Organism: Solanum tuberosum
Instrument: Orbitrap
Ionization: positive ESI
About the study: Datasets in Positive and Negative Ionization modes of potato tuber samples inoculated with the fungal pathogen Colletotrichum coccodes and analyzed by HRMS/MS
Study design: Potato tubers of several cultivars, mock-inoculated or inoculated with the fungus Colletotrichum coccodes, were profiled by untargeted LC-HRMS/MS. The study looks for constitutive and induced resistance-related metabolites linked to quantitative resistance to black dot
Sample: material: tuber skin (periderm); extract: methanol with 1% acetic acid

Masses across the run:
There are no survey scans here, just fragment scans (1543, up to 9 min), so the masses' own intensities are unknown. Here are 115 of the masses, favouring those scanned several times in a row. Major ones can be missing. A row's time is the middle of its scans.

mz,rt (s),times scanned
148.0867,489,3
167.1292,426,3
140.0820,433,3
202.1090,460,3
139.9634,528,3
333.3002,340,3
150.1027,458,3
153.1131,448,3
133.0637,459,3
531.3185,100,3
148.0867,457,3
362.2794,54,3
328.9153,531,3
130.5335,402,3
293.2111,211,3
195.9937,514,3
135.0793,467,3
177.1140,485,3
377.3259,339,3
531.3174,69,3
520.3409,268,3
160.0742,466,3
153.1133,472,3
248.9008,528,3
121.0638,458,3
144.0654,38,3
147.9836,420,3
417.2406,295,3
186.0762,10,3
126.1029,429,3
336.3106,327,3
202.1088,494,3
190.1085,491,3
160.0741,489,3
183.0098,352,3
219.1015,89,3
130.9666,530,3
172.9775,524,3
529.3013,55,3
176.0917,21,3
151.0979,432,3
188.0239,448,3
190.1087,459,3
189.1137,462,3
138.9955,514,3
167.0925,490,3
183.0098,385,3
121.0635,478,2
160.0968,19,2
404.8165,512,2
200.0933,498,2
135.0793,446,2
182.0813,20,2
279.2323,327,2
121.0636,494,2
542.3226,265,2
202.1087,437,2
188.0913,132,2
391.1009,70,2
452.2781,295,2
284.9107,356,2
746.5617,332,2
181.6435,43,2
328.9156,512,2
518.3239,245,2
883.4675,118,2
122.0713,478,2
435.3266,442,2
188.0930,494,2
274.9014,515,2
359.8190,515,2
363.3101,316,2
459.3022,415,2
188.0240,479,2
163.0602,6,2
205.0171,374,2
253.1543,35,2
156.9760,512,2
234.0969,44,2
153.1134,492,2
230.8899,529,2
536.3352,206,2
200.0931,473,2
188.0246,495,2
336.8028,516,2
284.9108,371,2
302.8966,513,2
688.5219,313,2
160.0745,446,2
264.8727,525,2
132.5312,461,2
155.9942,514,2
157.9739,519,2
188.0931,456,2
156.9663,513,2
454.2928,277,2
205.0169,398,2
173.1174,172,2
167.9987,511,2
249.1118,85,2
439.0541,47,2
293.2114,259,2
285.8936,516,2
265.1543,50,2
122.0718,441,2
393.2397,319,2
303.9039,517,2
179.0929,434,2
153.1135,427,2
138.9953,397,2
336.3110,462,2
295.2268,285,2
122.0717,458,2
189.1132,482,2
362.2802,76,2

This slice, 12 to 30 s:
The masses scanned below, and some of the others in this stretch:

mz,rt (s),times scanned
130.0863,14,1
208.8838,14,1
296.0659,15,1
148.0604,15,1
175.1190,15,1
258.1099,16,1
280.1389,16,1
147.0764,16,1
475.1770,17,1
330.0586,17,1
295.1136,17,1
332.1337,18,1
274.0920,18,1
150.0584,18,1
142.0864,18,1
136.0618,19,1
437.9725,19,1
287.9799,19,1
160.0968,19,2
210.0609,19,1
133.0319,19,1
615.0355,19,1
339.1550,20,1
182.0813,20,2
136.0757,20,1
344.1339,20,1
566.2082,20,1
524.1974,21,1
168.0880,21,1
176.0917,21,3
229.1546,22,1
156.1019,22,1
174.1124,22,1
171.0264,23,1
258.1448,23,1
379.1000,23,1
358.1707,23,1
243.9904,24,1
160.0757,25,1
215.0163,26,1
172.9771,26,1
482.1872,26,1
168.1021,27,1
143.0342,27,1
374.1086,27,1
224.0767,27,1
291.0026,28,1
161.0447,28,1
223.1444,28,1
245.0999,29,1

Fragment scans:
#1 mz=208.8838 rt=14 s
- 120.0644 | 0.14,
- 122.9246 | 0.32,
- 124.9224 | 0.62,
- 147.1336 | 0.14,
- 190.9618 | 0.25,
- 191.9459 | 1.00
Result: Likely inorganic or metal-containing ion. (p = 0.80)

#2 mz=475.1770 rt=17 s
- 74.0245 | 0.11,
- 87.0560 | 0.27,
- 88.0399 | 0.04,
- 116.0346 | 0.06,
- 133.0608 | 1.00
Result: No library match. Candidate ion formulas, none certain: C16H31N2O14+ 0.13. Small ions: 116.0346 C4H6NO3+, 87.0560 C3H7N2O+, 74.0245 C2H4NO2+.

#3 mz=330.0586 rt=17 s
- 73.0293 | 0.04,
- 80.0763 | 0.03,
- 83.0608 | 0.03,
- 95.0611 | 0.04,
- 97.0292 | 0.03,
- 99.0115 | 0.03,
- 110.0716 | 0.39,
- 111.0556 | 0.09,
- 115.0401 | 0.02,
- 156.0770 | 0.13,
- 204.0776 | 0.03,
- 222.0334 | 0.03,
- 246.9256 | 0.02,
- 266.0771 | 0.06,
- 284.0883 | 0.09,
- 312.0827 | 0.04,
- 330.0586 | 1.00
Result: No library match. No formula scored well. Small ions: 115.0401 C5H7O3+, 111.0556 C5H7N2O+, 97.0292 C5H5O2+, 95.0611 C5H7N2+, 83.0608 C4H7N2+, 73.0293 C3H5O2+.

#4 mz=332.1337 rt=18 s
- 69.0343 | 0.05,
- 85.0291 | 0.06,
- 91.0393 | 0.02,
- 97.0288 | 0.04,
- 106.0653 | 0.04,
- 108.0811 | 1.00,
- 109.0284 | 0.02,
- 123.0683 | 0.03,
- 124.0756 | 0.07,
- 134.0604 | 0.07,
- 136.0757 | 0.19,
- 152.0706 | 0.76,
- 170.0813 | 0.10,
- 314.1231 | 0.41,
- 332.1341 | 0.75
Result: Tentatively Pyridoxine + O-Hex, Cc1ncc(COC2OC(CO)C(O)C(O)C2O)c(CO)c1O or a related isomer (C14H21NO8, [M+H]+). (p = 0.68). Class: Pyridines and derivatives.
Possible structures for C14H21NO8 [M+H]+ (probability):
  0.24 Pyridoxine + O-Hex, Cc1ncc(COC2OC(CO)C(O)C(O)C2O)c(CO)c1O
  0.06 Cc1ncc(COCC2OC(O)C(O)C(O)C2O)c(CO)c1O
  0.04 Cc1ncc(COC2(CO)OC(CO)C(O)C2O)c(CO)c1O
  0.66 something else
Peak formulas, by exact mass:
  332.1341 C14H22NO8+ precursor
  314.1231 C14H20NO7+ (H2O lost)
  170.0813 C8H12NO3+
  152.0706 C8H10NO2+
  136.0757 C8H10NO+
  134.0604 C8H8NO+
  124.0756 C7H10NO+
  108.0811 C7H10N+
  106.0653 C7H8N+
  85.0291 C4H5O2+
  69.0343 C4H5O+

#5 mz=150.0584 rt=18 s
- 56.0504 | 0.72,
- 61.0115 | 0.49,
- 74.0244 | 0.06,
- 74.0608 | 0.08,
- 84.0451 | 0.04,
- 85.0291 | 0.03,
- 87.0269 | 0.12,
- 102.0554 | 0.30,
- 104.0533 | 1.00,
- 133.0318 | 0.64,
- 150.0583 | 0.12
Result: Putatively Methionine (C5H11NO2S, [M+H]+): CSCCC(N)C(=O)O. Compound class: Organic acids and derivatives > Carboxylic acids and derivatives.
Peak formulas, by exact mass:
  150.0583 C5H12NO2S+ precursor
  133.0318 C5H9O2S+ (NH3 lost)
  104.0533 C4H10NS+ (CH2O2 lost)
  102.0554 C4H8NO2+ (CH4S lost)
  87.0269 C4H7S+ (CH5NO2 lost)
  85.0291 C4H5O2+
  84.0451 C4H6NO+
  74.0608 C3H8NO+ (C2H4OS lost)
  74.0244 C2H4NO2+ (C3H8S lost)
  61.0115 C2H5S+ (C3H7NO2 lost)
  56.0504 C3H6N+ (C2H6O2S lost)

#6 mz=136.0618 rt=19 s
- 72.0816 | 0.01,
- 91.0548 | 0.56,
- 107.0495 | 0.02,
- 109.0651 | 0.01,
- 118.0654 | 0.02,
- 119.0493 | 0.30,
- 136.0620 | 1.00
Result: Ion formula C5H6N5+; adduct and structure open.

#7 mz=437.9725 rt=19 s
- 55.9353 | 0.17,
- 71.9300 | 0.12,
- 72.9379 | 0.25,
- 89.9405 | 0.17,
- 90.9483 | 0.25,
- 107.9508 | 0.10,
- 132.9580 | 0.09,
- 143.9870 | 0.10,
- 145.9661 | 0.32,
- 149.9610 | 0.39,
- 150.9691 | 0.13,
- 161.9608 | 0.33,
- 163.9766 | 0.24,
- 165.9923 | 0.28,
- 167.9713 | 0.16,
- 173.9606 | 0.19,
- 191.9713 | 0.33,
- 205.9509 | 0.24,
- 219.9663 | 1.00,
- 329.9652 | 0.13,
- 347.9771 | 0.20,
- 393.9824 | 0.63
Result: Likely inorganic or metal-containing ion. (p = 0.80)

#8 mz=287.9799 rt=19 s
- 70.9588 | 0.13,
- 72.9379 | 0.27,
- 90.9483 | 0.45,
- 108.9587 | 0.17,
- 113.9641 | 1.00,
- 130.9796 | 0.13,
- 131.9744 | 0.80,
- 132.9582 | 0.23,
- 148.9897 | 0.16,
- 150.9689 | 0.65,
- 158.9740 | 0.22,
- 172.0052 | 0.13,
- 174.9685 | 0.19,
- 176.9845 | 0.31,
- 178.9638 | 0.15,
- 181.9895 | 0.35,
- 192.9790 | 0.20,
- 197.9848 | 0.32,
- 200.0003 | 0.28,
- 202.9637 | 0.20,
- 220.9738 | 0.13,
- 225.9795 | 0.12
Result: Likely inorganic or metal-containing ion. (p = 0.80)

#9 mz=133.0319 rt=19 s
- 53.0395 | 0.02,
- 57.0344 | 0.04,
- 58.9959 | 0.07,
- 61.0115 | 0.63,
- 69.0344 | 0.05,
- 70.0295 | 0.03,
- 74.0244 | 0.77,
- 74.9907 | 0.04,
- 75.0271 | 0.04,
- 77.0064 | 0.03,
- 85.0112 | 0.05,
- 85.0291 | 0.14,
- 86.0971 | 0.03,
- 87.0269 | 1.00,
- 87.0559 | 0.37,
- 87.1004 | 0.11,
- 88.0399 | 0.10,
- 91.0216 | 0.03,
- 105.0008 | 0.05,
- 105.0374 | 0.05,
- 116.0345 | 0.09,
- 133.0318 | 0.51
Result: Comes out with scan 5, and the two masses fit one molecule, C5H11NO2S, as [M+H]+ there and [M+H-NH3]+ here. The ion is then C5H9O2S+.
Peak formulas, by exact mass:
  133.0318 C5H9O2S+ precursor
  105.0374 C4H9OS+ (CO lost)
  105.0008 C3H5O2S+ (C2H4 lost)
  87.0269 C4H7S+ (CH2O2 lost)
  85.0291 C4H5O2+ (CH4S lost)
  85.0112 C4H5S+ (CH4O2 lost)
  74.9907 C2H3OS+ (C3H6O lost)
  69.0344 C4H5O+ (CH4OS lost)
  61.0115 C2H5S+ (C3H4O2 lost)
  58.9959 C2H3S+ (C3H6O2 lost)
  57.0344 C3H5O+ (C2H4OS lost)

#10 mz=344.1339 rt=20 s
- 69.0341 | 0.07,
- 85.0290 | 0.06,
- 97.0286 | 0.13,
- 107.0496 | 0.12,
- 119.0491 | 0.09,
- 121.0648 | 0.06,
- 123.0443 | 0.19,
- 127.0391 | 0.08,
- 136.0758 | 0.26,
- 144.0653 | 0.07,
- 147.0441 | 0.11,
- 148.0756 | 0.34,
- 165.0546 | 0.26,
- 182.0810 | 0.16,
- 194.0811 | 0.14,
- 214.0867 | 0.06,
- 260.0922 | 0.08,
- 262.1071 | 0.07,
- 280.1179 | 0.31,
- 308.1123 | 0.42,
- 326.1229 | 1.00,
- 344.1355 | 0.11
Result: Ion C15H22NO8+, likely [M+H]+ of C15H21NO8; structure open. (p = 0.99). Class: Carboxylic acids and derivatives.
Possible structures for C15H21NO8 [M+H]+ (probability):
  0.18 N-(1-deoxy-fructopyranos-1-yl)-tyrosine betaine, O=C(O)C(Cc1ccc(O)cc1)NCC1(O)OCC(O)C(O)C1O
  0.17 N-Fructosyl tyrosine, O=C(O)C(Cc1ccc(O)cc1)NCC1(O)OC(CO)C(O)C1O
  0.03 O=C(O)C(Cc1ccc(O)cc1)NCC(=O)C(O)C(O)C(O)CO
  0.62 something else
Peak formulas, by exact mass:
  344.1355 C15H22NO8+ precursor
  326.1229 C15H20NO7+ (H2O lost)
  308.1123 C15H18NO6+ (2 H2O lost)
  280.1179 C14H18NO5+ (CH2O2 + H2O lost)
  262.1071 C14H16NO4+
  260.0922 C14H14NO4+
  214.0867 C13H12NO2+
  194.0811 C10H12NO3+
  182.0810 C9H12NO3+
  165.0546 C9H9O3+
  148.0756 C9H10NO+
  147.0441 C9H7O2+
  144.0653 C6H10NO3+
  136.0758 C8H10NO+
  127.0391 C6H7O3+
  123.0443 C7H7O2+
  121.0648 C8H9O+
  119.0491 C8H7O+
  107.0496 C7H7O+
  97.0286 C5H5O2+
  85.0290 C4H5O2+
  69.0341 C4H5O+

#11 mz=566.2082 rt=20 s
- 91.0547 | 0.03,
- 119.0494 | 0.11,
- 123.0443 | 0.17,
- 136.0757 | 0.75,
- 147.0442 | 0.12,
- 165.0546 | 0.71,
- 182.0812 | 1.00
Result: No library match. Candidate ion formulas, none certain: C23H36NO15+ 0.59. Top candidate: [M+NH4]+ of C23H32O15. Under C23H36NO15+: assigned product ions: 182.0812 C9H12NO3+, 165.0546 C9H9O3+, 147.0442 C9H7O2+, 123.0443 C7H7O2+, 119.0494 C8H7O+.

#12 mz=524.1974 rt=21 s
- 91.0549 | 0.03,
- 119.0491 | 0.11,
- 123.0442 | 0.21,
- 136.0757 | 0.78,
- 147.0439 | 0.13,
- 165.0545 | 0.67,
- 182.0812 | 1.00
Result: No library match. Candidate ion formulas, none certain: C21H34NO14+ 0.62. Top candidate: [M+NH4]+ of C21H30O14. Under C21H34NO14+: fragments: 182.0812 C9H12NO3+, 165.0545 C9H9O3+, 147.0439 C9H7O2+, 123.0442 C7H7O2+, 119.0491 C8H7O+.

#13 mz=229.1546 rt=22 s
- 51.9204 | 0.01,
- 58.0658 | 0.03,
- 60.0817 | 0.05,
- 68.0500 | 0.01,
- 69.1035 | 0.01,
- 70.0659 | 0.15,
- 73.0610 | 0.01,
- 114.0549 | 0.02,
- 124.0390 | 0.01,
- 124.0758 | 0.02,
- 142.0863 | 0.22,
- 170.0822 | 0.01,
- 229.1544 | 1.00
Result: Likely Tmap, CC(C(=O)N1CCCC1C(=O)[O-])[N+](C)(C)C (C11H21N2O3, [M]+). (p = 0.70). Class: Carboxylic acids and derivatives.
Possible structures for C11H20N2O3 [M]+ (probability):
  0.70 Tmap, CC(C(=O)N1CCCC1C(=O)[O-])[N+](C)(C)C
  0.30 something else
Peak formulas, by exact mass:
  229.1544 C11H21N2O3+ precursor
  170.0822 C8H12NO3+ (C3H9N lost)
  142.0863 C7H12NO2+ (C4H9NO lost)
  124.0758 C7H10NO+
  124.0390 C6H6NO2+
  114.0549 C5H8NO2+
  70.0659 C4H8N+ pyrrolinium (proline/pyrrolidine immonium)
  68.0500 C4H6N+
  60.0817 C3H10N+ protonated trimethylamine
  58.0658 C3H8N+

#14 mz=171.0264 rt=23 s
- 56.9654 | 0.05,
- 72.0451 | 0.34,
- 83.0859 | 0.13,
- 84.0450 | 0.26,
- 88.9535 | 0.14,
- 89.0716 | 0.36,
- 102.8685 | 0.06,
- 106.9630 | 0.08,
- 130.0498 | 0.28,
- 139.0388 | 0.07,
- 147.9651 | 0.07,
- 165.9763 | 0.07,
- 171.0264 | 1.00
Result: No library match. No formula scored well.

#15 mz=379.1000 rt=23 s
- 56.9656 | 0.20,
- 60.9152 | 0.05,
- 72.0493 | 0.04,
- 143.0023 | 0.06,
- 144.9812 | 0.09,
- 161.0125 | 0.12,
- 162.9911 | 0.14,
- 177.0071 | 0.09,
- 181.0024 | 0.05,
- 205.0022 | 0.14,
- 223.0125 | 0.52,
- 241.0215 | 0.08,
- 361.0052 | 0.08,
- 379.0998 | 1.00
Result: Ion formula C13H24KO10+; adduct and structure open. This ion alone may not settle the call. Much of the strong signal is not assigned to this ion.

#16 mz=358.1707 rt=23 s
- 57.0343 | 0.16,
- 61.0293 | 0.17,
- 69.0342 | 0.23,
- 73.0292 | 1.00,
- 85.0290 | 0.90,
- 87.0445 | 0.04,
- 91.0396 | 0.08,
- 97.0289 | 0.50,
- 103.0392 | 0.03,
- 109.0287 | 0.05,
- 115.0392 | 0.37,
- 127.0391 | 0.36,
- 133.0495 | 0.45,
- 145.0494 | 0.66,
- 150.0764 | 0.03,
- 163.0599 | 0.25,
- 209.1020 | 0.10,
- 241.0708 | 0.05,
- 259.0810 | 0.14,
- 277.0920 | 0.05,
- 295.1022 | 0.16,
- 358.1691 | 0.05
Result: Tentatively Gaultherioside, CCOC1OC(COC2OCC(O)C(O)C2O)C(O)C(O)C1O or a related isomer (C13H24O10, [M+NH4]+). (p = 0.56). Class: Organooxygen compounds.
Peak formulas, by exact mass:
  358.1691 C13H28NO10+ precursor
  295.1022 C11H19O9+
  277.0920 C11H17O8+
  259.0810 C11H15O7+
  241.0708 C11H13O6+
  209.1020 C8H17O6+
  163.0599 C6H11O5+
  145.0494 C6H9O4+
  133.0495 C5H9O4+
  127.0391 C6H7O3+
  115.0392 C5H7O3+
  109.0287 C6H5O2+
  97.0289 C5H5O2+
  91.0396 C3H7O3+
  85.0290 C4H5O2+
  73.0292 C3H5O2+
  69.0342 C4H5O+
  61.0293 C2H5O2+
  57.0343 C3H5O+

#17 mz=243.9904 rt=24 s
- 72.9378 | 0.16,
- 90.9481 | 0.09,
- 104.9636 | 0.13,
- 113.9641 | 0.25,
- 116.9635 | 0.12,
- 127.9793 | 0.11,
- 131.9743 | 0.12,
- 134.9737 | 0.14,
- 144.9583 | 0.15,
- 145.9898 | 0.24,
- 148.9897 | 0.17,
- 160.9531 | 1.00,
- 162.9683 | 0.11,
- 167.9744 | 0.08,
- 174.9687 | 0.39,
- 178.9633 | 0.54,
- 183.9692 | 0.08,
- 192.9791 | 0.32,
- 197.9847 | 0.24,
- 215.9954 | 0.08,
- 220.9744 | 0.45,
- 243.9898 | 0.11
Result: Likely inorganic or metal-containing ion. (p = 0.80)

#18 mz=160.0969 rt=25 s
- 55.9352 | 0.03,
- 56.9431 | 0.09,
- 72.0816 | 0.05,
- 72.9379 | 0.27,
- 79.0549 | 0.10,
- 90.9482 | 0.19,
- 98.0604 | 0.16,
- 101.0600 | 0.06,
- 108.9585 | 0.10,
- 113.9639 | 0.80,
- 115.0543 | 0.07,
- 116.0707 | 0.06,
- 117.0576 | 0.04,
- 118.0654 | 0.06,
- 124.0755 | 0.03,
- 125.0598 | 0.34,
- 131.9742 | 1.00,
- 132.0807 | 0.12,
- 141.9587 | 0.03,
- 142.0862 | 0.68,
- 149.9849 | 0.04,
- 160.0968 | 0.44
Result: Best ion formula, uncertain: C7H14NO3+.

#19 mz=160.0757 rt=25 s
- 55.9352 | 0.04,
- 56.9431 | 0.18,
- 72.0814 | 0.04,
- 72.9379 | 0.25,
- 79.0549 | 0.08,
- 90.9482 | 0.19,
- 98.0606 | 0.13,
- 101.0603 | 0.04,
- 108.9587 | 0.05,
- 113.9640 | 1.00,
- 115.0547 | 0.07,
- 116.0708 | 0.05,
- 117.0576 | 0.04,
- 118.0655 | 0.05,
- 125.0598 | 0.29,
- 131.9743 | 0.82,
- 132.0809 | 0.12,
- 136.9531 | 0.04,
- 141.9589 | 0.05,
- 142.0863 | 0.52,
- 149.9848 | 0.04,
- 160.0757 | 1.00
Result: Ion formula C10H10NO+; adduct and structure open. This scan alone may not settle the call. Much of the strong signal is not assigned to this ion.

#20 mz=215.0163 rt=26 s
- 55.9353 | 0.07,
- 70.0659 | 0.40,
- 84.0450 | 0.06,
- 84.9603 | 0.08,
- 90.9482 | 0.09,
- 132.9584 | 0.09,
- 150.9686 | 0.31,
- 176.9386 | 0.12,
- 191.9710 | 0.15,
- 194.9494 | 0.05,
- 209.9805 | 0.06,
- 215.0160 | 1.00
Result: Likely inorganic or metal-containing ion. (p = 0.80)

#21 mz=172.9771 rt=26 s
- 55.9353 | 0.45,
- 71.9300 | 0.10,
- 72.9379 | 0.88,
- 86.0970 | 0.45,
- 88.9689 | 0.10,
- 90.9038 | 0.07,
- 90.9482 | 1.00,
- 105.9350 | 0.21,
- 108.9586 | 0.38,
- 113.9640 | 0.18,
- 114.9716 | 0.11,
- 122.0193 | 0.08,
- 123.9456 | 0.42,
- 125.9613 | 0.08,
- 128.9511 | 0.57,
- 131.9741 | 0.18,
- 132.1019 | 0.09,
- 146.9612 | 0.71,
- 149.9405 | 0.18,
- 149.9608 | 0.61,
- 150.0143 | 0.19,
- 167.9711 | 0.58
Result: Likely inorganic or metal-containing ion. (p = 0.80)

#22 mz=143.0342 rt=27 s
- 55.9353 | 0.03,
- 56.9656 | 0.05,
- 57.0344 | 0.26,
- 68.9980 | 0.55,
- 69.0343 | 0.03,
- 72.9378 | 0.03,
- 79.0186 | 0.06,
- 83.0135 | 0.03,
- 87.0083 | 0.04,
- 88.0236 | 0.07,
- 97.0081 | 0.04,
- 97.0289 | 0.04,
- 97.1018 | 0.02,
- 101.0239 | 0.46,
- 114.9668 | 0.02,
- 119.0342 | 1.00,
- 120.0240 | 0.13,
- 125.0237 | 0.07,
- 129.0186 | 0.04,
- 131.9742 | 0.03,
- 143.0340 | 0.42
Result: Ion formula C6H7O4+; adduct and structure open. (p = 0.98).
Peak formulas, by exact mass:
  143.0340 C6H7O4+ precursor
  125.0237 C6H5O3+ (H2O lost)
  101.0239 C4H5O3+ (C2H2O lost)
  97.0289 C5H5O2+ (CH2O2 lost)
  87.0083 C3H3O3+ (C3H4O lost)
  79.0186 C5H3O+ (CH2O2 + H2O lost)
  68.9980 C3HO2+ (C3H6O2 lost)
  57.0344 C3H5O+ (C3H2O3 lost)

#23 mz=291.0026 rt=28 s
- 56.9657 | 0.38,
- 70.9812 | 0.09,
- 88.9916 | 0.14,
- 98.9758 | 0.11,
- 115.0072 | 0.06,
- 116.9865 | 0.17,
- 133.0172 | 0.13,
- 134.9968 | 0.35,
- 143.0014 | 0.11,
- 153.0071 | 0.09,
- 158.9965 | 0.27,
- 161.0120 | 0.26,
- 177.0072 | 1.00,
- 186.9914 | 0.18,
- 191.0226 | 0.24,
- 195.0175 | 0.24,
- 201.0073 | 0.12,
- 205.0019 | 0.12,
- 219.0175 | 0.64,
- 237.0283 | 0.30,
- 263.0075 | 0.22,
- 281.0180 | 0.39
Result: Probably not a sample metabolite as such: calcium adduct ion, CaC8H11O9+. (p = 0.91)

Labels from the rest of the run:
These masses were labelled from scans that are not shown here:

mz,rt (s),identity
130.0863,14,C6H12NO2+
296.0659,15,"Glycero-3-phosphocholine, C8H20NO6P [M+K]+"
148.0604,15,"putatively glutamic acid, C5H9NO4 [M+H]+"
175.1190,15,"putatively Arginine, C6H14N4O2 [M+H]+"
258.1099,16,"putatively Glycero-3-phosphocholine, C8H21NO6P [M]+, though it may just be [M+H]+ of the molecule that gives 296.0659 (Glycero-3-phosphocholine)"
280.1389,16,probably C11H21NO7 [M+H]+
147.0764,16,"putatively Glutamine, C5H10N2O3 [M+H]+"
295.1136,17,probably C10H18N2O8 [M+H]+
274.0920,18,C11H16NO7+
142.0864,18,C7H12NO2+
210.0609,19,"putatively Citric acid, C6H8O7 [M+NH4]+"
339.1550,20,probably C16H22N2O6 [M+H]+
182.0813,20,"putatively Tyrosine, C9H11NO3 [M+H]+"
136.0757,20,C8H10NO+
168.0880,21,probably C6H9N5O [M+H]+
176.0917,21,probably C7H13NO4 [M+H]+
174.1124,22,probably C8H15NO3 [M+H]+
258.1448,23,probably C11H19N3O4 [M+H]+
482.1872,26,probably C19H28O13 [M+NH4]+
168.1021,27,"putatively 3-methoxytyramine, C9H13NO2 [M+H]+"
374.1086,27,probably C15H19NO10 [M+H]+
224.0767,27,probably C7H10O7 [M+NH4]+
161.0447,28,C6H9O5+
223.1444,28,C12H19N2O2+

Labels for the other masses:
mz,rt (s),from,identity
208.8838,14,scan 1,probably an inorganic or metal-containing ion
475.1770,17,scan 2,not assigned
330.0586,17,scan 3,not assigned
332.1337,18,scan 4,"tentatively Pyridoxine + O-Hex or an isomer, C14H21NO8 [M+H]+"
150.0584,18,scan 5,"putatively Methionine, C5H11NO2S [M+H]+"
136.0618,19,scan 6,probably C5H6N5+
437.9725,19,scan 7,probably an inorganic or metal-containing ion
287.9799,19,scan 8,probably an inorganic or metal-containing ion
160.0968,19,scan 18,tentatively C7H14NO3+
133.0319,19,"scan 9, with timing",probably [M+H-NH3]+ of the molecule that gives 150.0584 (putatively Methionine)
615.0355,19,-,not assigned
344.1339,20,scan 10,probably C15H21NO8 [M+H]+
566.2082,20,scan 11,not assigned
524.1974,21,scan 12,not assigned
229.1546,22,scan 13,"likely Tmap, C11H21N2O3 [M]+"
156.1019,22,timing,probably [M+H-H2O]+ of the molecule that gives 174.1124 (C8H15NO3)
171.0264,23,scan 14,not assigned
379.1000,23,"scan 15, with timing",probably [M+K]+ of the molecule that gives 358.1707 (tentatively Gaultherioside or an isomer)
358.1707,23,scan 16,"tentatively Gaultherioside or an isomer, C13H24O10 [M+NH4]+"
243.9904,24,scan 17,probably an inorganic or metal-containing ion
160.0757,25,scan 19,probably C10H10NO+ (the spectrum may be mixed)
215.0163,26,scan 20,probably an inorganic or metal-containing ion
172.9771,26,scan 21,probably an inorganic or metal-containing ion
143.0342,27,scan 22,C6H7O4+
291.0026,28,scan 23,probably a calcium adduct ion
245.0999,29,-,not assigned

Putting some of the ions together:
- At 18 s, 2 masses probably come from one molecule, putatively Methionine (C5H11NO2S): 150.0584 [M+H]+ and 133.0319 [M+H-NH3]+.
- At 22 s, 2 masses probably come from one molecule, C8H15NO3: 174.1124 [M+H]+ and 156.1019 [M+H-H2O]+.
- At 23 s, 2 masses probably come from one molecule, tentatively Gaultherioside or an isomer (C13H24O10): 358.1707 [M+NH4]+ and 379.1000 [M+K]+.